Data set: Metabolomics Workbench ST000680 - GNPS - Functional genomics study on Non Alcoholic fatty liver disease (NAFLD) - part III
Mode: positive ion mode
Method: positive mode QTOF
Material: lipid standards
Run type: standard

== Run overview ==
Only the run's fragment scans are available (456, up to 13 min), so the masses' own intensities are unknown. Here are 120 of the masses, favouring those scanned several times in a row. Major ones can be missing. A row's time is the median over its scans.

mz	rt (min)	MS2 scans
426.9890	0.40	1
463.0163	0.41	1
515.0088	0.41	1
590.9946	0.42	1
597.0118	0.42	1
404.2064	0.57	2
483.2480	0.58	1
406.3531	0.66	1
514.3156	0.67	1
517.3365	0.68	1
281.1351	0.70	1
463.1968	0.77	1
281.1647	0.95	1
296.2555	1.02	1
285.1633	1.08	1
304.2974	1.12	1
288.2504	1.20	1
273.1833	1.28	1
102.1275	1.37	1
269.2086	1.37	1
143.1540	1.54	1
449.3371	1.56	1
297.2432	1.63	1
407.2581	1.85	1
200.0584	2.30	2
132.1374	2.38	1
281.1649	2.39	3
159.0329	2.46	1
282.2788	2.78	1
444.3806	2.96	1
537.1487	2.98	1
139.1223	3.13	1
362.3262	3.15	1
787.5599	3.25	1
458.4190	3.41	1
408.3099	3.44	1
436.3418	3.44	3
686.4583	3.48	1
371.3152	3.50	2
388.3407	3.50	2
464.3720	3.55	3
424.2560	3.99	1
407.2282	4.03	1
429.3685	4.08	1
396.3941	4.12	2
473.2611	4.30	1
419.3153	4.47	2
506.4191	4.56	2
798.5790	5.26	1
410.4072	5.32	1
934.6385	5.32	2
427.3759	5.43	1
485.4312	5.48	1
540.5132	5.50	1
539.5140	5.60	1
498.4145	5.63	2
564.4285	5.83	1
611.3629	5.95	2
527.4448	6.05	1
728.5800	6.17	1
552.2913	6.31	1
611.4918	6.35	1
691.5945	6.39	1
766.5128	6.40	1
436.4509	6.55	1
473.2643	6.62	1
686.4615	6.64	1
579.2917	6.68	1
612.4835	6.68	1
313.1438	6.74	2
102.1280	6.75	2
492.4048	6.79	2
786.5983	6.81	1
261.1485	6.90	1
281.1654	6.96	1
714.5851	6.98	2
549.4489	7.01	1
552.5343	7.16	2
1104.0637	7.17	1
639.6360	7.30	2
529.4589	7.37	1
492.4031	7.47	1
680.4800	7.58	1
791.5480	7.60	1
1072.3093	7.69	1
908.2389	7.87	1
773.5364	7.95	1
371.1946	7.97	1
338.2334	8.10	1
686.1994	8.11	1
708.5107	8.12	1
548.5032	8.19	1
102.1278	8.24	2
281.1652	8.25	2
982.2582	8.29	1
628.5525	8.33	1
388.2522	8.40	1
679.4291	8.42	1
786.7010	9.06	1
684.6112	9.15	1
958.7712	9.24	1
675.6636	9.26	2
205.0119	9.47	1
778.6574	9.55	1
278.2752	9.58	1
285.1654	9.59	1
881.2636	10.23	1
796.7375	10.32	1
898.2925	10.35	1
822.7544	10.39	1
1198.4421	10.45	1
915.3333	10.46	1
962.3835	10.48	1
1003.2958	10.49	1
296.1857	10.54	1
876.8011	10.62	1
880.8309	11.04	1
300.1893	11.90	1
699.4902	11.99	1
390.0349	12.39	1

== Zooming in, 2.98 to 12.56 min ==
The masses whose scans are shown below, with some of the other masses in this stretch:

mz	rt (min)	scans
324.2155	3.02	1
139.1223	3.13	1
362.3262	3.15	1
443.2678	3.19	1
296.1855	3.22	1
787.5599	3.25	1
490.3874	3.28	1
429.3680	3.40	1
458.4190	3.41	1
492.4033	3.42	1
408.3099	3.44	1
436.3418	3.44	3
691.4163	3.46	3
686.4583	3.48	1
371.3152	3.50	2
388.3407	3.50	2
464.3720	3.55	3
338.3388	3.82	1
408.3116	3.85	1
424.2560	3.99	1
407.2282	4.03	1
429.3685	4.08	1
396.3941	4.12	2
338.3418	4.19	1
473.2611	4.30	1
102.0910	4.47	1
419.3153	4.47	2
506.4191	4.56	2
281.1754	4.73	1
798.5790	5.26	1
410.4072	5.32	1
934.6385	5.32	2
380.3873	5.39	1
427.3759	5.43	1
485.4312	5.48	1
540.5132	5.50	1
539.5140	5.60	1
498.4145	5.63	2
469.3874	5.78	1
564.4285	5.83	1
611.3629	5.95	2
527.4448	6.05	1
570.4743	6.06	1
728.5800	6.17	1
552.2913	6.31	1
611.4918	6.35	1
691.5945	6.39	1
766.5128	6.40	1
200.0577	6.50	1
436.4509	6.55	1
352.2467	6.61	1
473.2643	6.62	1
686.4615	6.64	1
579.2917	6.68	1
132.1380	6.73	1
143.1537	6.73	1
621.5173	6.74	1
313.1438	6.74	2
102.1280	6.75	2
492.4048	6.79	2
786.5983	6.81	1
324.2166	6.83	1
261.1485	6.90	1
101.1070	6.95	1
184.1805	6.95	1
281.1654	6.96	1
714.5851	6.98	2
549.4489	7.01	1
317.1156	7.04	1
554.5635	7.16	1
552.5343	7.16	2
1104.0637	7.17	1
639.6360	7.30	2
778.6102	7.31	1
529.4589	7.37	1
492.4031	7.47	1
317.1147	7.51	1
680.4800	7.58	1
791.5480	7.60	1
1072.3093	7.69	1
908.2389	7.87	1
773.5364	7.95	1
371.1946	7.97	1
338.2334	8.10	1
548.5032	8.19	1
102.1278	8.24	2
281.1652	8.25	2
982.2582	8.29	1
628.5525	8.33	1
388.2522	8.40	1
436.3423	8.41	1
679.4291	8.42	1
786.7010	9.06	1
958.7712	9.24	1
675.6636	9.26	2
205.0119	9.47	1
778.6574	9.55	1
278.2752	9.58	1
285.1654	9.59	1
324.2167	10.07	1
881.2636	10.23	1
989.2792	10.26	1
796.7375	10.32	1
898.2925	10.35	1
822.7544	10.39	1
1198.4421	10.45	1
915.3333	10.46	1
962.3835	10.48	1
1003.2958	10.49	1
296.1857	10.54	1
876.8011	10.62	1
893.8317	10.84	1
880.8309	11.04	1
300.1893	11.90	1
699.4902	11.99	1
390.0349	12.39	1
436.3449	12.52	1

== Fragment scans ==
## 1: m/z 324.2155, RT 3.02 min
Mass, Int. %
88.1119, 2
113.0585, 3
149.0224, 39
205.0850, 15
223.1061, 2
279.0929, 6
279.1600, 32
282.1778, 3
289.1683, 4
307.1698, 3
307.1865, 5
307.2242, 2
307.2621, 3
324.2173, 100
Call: Best ion formula, uncertain: C18H30NO4+. A better scan would help confirm this. (p = 0.75).
Annotated peaks: 88.1119 = C5H14N+; 149.0224 = C8H5O3+; 279.1600 = C16H23O4+; 324.2173 = C18H30NO4+ precursor

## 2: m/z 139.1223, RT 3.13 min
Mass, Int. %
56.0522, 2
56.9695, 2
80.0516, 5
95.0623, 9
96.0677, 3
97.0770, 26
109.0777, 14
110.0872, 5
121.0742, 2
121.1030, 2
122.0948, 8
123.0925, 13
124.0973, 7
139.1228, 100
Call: Best ion formula, uncertain: C8H15N2+. This spectrum alone may not be enough to confirm it.

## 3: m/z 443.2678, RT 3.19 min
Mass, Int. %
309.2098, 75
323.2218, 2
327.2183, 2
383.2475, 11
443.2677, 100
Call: Precursor loses C2H4O2 to 383.2475. Candidate ion formulas, none certain: C21H39N4O4S+ 0.12. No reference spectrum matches.

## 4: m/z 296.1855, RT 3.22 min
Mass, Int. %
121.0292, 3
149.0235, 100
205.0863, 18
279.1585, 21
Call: [M+NH4]+ of C16H22O4; probably Dibutyl phthalate, CCCCOC(=O)c1ccccc1C(=O)OCCCC or a near isomer. (p = 0.90). Class: Benzene and substituted derivatives.
Annotated peaks: 149.0235 = C8H5O3+; 279.1585 = C16H23O4+
Chance of each structure for C16H22O4 [M+NH4]+: Dibutyl phthalate, CCCCOC(=O)c1ccccc1C(=O)OCCCC (45%); Diisobutyl phthalate, CC(C)COC(=O)c1ccccc1C(=O)OCC(C)C (3%); something else (52%)

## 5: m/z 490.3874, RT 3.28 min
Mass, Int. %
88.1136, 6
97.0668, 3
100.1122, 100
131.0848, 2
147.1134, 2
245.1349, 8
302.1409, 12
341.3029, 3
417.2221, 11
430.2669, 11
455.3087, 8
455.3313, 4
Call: Small ions: 100.1122 C6H14N+. Candidate ion formulas, none certain: C30H52NO4+ 0.24. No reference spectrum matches.

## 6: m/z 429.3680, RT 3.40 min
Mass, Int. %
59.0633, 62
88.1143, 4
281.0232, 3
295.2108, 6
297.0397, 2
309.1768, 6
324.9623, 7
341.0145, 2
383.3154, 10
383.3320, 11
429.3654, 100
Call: The ion is C24H49N2O4+. This ion alone may not settle the call.

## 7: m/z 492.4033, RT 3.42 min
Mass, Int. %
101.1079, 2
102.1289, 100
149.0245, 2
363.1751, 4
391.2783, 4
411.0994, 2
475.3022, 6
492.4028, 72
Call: Best ion formula, uncertain: C30H54NO4+. A better scan would help confirm this.

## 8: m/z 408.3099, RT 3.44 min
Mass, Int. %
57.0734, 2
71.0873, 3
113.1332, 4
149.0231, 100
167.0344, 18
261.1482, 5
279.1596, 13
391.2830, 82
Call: Likely formula C24H38O4 ([M+NH4]+, ion C24H42NO4+). (p = 0.87). Class: Benzene and substituted derivatives.
Annotated peaks: 149.0231 = C8H5O3+; 167.0344 = C8H7O4+; 279.1596 = C16H23O4+; 391.2830 = C24H39O4+

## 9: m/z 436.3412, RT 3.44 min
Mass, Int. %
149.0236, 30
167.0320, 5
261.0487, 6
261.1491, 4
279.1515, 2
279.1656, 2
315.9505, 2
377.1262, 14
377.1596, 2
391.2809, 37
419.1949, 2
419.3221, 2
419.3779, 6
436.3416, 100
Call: The ion is C26H46NO4+. A better scan would help confirm this.

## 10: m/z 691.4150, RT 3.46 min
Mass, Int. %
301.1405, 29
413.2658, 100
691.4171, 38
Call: Best ion formula, uncertain: C40H60NaO8+. A better scan would help confirm this. (p = 0.87).
Annotated peaks: 301.1405 = C16H22NaO4+; 691.4171 = C40H60NaO8+ precursor

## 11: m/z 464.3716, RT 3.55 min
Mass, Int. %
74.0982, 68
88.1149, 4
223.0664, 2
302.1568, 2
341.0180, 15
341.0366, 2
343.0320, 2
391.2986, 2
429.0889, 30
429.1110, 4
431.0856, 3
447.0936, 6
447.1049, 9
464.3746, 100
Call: Best ion formula, uncertain: C28H50NO4+. A better scan would help confirm this.

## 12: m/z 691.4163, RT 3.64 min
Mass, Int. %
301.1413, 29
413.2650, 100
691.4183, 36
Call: The ion is C40H60NaO8+. A better scan would help confirm this. (p = 0.91).
Annotated peaks: 413.2650 = C24H38NaO4+; 691.4183 = C40H60NaO8+ precursor

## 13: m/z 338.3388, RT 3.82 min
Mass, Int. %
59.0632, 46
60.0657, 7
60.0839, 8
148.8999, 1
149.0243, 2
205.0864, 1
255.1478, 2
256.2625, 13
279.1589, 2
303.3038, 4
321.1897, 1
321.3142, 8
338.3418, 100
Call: The ion is C22H44NO+.

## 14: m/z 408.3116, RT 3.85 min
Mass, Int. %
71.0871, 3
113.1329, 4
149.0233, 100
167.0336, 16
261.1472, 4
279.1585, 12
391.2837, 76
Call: Likely formula C24H38O4 ([M+NH4]+, ion C24H42NO4+). (p = 0.87).
Annotated peaks: 149.0233 = C8H5O3+; 167.0336 = C8H7O4+; 279.1585 = C16H23O4+; 391.2837 = C24H39O4+

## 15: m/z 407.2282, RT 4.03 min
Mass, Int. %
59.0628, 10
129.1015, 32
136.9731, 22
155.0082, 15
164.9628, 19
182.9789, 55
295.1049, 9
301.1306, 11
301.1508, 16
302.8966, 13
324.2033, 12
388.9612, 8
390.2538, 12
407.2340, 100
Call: No formula scored well. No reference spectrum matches.

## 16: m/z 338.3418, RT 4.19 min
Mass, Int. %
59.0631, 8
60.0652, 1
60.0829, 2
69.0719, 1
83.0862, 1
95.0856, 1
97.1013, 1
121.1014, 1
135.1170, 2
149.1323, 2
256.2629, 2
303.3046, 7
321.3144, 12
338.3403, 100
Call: A weak lead: FA 22:1 amide, C22H43NO, [M+H]+. (p = 0.65).
Annotated peaks: 83.0862 = C6H11+; 95.0856 = C7H11+; 97.1013 = C7H13+; 121.1014 = C9H13+; 135.1170 = C10H15+; 149.1323 = C11H17+; 256.2629 = C16H34NO+; 303.3046 = C22H39+; 321.3144 = C22H41O+; 338.3403 = C22H44NO+ precursor

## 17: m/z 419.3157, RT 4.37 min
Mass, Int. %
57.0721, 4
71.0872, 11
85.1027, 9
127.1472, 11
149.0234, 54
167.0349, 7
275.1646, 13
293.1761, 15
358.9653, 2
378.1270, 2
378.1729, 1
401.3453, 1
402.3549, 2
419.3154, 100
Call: Likely formula C26H42O4 ([M+H]+, ion C26H43O4+). (p = 0.86). Class: Benzene and substituted derivatives. A better scan would help confirm this.
Annotated peaks: 127.1472 = C9H19+; 149.0234 = C8H5O3+; 275.1646 = C17H23O3+; 293.1761 = C17H25O4+; 419.3154 = C26H43O4+ precursor

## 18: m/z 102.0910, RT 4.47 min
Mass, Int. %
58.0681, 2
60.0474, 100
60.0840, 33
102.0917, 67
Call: Best ion formula, uncertain: C5H12NO+.

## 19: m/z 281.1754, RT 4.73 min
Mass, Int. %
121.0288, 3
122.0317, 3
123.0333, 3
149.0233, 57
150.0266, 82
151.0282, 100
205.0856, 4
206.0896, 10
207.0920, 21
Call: Best ion formula, uncertain: C16H25O4+. This spectrum alone may not be enough to confirm it. Much of the strong signal is not assigned to this ion.

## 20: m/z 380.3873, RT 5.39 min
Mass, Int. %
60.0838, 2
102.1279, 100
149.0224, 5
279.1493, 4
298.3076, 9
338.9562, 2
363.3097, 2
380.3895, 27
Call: Small ions: 102.1279 C6H16N+. Candidate ion formulas, none certain: C25H50NO+ 0.40. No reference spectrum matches.

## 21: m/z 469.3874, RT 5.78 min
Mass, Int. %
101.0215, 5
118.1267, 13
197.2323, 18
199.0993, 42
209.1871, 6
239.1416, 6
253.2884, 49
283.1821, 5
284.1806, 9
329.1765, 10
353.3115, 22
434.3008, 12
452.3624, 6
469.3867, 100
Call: The ion is C28H53O5+. This ion alone may not settle the call.

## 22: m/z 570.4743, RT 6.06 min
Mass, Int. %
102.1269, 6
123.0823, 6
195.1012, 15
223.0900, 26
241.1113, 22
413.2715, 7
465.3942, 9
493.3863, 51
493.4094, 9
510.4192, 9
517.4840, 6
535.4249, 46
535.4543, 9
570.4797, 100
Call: Small ions: 102.1269 C6H16N+. No formula scored well. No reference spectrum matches.

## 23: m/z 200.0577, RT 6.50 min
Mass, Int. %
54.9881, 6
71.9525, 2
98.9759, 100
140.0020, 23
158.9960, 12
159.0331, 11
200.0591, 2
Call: Reads as calcium adduct ion (CaC7H14NO3+). (p = 0.58)

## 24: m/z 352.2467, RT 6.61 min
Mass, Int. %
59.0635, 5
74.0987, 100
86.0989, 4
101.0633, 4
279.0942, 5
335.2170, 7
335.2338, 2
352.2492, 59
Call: The ion is C20H34NO4+. A better scan would help confirm this.

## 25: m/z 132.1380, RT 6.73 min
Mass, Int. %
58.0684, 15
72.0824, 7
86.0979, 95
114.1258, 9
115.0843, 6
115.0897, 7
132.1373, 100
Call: Best ion formula, uncertain: C7H18NO+. A better scan would help confirm this.

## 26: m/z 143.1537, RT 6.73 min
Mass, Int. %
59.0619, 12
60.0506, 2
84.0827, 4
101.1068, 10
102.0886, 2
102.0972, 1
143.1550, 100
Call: Likely formula C8H18N2 ([M+H]+, ion C8H19N2+).

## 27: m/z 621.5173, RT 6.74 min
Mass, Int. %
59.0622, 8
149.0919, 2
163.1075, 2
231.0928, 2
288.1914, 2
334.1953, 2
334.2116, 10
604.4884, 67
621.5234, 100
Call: Precursor loses NH3 to 604.4884. Candidate ion formulas, none certain: C32H69N4O7+ 0.08. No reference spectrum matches.

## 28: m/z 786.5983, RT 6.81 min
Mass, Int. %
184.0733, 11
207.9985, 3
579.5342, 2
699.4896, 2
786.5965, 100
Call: Best ion formula, uncertain: C44H85NO8P+. (p = 0.87). Class: Glycerophospholipids. A better scan would help confirm this.
Annotated peaks: 184.0733 = C5H15NO4P+; 579.5342 = C37H71O4+; 786.5965 = C44H85NO8P+ precursor

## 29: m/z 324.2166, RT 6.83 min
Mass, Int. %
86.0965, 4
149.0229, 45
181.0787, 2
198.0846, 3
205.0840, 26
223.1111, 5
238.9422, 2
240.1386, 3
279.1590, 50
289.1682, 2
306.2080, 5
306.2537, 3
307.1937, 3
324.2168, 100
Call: Best ion formula, uncertain: C18H30NO4+. This spectrum alone may not be enough to confirm it. (p = 0.74).
Annotated peaks: 149.0229 = C8H5O3+; 240.1386 = C16H18NO+; 279.1590 = C16H23O4+; 306.2080 = C18H28NO3+; 324.2168 = C18H30NO4+ precursor
Chance of each structure for C18H26O4 [M+NH4]+: Dipentyl phthalate, CCCCCOC(=O)c1ccccc1C(=O)OCCCCC (24%); something else (76%)

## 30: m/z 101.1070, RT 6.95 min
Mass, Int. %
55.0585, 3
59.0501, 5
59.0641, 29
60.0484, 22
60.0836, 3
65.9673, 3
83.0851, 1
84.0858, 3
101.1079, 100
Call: Likely formula C5H12N2 ([M+H]+, ion C5H13N2+).

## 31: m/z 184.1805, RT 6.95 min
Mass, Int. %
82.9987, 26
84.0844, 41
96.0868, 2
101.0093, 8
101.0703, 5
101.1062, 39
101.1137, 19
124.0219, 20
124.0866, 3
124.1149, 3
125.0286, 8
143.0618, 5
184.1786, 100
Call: Small ions: 101.1062 C5H13N2+. No formula scored well. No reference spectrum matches.

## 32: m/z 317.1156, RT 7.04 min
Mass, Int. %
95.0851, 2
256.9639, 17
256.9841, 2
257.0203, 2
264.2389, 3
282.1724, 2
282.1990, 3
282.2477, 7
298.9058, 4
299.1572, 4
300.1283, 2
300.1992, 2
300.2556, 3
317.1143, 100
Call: Small ions: 95.0851 C7H11+. No formula scored well. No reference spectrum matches.

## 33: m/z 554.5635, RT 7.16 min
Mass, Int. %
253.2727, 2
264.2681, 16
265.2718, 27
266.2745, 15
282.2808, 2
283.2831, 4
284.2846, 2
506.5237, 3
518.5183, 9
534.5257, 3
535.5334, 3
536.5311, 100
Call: Candidate ion formulas, none certain: C39H72N+ 0.13. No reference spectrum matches.

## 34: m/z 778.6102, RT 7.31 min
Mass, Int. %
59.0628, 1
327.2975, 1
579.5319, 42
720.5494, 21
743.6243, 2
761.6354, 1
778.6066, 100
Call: Best ion formula, uncertain: C44H86NNaO6P+. This ion alone may not settle the call.

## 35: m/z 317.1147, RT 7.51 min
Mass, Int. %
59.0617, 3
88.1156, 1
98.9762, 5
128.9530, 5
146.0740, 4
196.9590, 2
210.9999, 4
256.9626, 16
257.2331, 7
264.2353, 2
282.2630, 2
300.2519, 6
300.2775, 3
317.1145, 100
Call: Best ion formula, uncertain: C16H22KO4+. This ion alone may not settle the call.

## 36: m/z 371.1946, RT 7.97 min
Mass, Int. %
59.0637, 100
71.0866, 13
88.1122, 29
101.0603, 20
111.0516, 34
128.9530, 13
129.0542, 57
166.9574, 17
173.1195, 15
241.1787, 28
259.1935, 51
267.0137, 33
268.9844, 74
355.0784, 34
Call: Small ions: 101.0603 C5H9O2+, 88.1122 C5H14N+. No formula scored well. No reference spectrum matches.

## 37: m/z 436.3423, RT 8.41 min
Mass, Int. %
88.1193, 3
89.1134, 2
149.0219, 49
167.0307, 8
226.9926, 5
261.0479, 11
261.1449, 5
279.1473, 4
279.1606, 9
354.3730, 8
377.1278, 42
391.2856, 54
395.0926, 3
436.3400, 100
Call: The ion is C26H46NO4+. A better scan would help confirm this.

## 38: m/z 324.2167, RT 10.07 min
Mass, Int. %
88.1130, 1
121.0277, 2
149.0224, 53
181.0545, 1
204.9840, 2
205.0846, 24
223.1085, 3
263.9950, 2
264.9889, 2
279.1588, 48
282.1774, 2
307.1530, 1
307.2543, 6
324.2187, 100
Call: Best ion formula, uncertain: C18H30NO4+. This spectrum alone may not be enough to confirm it. (p = 0.77).
Annotated peaks: 149.0224 = C8H5O3+; 279.1588 = C16H23O4+; 324.2187 = C18H30NO4+ precursor
Chance of each structure for C18H26O4 [M+NH4]+: Dipentyl phthalate, CCCCCOC(=O)c1ccccc1C(=O)OCCCCC (28%); something else (72%)

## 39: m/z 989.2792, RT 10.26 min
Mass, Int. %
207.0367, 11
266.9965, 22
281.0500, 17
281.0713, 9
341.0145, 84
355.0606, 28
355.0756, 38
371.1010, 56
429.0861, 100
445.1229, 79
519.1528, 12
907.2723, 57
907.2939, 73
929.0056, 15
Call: Reads as siloxane background ion. A better scan would help confirm this. (p = 0.93)

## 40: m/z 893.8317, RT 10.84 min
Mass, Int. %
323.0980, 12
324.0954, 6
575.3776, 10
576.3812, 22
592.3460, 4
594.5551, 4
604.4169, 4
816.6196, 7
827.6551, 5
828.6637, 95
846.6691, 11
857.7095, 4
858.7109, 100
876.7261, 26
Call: Best ion formula, uncertain: C56H110NO6+. The selected precursor is its M+1 isotope peak.

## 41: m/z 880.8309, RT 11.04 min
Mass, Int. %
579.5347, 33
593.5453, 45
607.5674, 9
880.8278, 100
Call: The ion is C55H110NO6+.

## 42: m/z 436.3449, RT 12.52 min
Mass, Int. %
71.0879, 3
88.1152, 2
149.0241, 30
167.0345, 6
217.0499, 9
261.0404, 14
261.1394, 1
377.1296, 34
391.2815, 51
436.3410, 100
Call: Likely formula C26H42O4 ([M+NH4]+, ion C26H46NO4+). (p = 0.76). Class: Benzene and substituted derivatives. A better scan would help confirm this.
Annotated peaks: 149.0241 = C8H5O3+; 167.0345 = C8H7O4+; 391.2815 = C24H39O4+; 436.3410 = C26H46NO4+ precursor

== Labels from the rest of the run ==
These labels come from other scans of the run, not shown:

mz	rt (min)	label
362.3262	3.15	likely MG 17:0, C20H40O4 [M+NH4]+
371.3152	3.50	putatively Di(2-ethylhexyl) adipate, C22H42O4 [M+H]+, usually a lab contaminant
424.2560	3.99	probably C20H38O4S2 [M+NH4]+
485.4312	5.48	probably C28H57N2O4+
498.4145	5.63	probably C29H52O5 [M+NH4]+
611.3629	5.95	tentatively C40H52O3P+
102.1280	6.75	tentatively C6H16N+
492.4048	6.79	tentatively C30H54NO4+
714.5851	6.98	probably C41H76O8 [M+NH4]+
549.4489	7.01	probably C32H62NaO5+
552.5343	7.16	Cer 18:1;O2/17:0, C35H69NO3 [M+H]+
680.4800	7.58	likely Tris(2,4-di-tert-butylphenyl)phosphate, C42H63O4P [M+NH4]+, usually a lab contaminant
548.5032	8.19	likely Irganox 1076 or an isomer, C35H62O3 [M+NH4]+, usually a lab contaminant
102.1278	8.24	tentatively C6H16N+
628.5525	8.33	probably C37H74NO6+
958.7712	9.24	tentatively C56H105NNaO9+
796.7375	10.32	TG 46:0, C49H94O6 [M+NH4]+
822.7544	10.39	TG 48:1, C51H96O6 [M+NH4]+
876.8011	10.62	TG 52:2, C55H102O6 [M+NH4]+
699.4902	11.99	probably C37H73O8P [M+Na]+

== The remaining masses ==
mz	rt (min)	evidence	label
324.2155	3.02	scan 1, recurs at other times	tentatively C18H30NO4+ (perhaps background, or a peak's tail)
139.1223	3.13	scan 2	tentatively C8H15N2+
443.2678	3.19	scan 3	no label
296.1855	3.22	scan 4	likely Dibutyl phthalate or an isomer, C16H22O4 [M+NH4]+, usually a lab contaminant
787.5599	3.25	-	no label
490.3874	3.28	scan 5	no label
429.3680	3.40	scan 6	probably C24H49N2O4+
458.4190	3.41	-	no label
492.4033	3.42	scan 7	tentatively C30H54NO4+
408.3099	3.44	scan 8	probably C24H38O4 [M+NH4]+
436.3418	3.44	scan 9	probably C26H46NO4+
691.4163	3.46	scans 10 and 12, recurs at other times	tentatively C40H60NaO8+ (perhaps background, or a peak's tail)
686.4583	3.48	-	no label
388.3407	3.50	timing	probably [M+NH4]+ of the molecule that gives 371.3152 (putatively Di(2-ethylhexyl) adipate), usually a lab contaminant
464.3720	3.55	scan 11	tentatively C28H50NO4+
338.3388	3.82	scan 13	probably C22H44NO+
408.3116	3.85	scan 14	probably C24H38O4 [M+NH4]+
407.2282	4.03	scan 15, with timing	probably [M+H]+ of the molecule that gives 424.2560 (C20H38O4S2)
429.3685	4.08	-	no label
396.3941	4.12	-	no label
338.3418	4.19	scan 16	tentatively FA 22:1 amide, C22H43NO [M+H]+, usually a lab contaminant
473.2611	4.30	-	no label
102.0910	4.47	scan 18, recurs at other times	tentatively C5H12NO+ (perhaps background, or a peak's tail)
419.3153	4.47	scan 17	probably C26H42O4 [M+H]+
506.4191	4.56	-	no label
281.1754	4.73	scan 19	tentatively C16H25O4+ (the spectrum may be mixed)
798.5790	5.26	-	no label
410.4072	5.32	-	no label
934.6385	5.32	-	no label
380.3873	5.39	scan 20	no label
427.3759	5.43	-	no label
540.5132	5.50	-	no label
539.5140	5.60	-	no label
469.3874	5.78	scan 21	probably C28H53O5+
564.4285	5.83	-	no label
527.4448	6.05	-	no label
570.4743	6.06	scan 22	no label
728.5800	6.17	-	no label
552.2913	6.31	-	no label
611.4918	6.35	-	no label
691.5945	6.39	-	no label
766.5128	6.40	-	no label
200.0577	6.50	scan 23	probably a calcium adduct ion
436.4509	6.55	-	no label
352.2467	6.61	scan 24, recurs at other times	probably C20H34NO4+ (perhaps background, or a peak's tail)
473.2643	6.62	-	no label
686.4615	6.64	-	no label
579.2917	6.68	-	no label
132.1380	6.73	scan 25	tentatively C7H18NO+
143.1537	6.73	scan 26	probably C8H18N2 [M+H]+
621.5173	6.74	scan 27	no label
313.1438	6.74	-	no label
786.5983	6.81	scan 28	tentatively C44H85NO8P+
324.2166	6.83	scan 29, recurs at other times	tentatively C18H30NO4+ (perhaps background, or a peak's tail)
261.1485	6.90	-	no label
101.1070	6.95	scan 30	probably C5H12N2 [M+H]+
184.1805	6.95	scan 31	no label
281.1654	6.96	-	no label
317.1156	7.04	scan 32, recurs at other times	no label (perhaps background, or a peak's tail)
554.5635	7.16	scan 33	no label
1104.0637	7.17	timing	probably [2M+H]+ of the molecule that gives 552.5343 (Cer 18:1;O2/17:0)
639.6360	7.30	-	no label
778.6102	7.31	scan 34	tentatively C44H86NNaO6P+
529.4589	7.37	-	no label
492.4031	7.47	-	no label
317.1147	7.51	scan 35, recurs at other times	tentatively C16H22KO4+ (perhaps background, or a peak's tail)
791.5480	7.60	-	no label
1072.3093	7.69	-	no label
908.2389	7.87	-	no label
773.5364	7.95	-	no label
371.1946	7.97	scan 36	no label
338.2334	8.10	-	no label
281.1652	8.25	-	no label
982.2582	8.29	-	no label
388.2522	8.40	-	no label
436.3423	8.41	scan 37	probably C26H46NO4+
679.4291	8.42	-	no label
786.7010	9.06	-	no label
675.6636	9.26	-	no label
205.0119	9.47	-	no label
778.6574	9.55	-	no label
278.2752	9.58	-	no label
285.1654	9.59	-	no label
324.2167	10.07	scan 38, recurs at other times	tentatively C18H30NO4+ (perhaps background, or a peak's tail)
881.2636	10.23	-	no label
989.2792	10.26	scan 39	probably a siloxane background ion
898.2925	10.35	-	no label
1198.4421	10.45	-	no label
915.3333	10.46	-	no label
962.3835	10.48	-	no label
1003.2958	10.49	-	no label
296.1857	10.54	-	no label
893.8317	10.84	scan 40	perhaps an isotope peak of C56H110NO6+
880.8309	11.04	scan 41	probably C55H110NO6+
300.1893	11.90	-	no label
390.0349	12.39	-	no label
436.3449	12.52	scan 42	probably C26H42O4 [M+NH4]+

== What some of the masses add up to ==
- At 3.50 min, 2 masses probably come from one molecule, putatively Di(2-ethylhexyl) adipate (C22H42O4), usually a lab contaminant: 371.3152 [M+H]+ and 388.3407 [M+NH4]+.
- At 3.99 min, 2 masses probably come from one molecule, C20H38O4S2: 424.2560 [M+NH4]+ and 407.2282 [M+H]+.
- At 7.16 min, 2 masses probably come from one molecule, Cer 18:1;O2/17:0 (C35H69NO3): 552.5343 [M+H]+ and 1104.0637 [2M+H]+.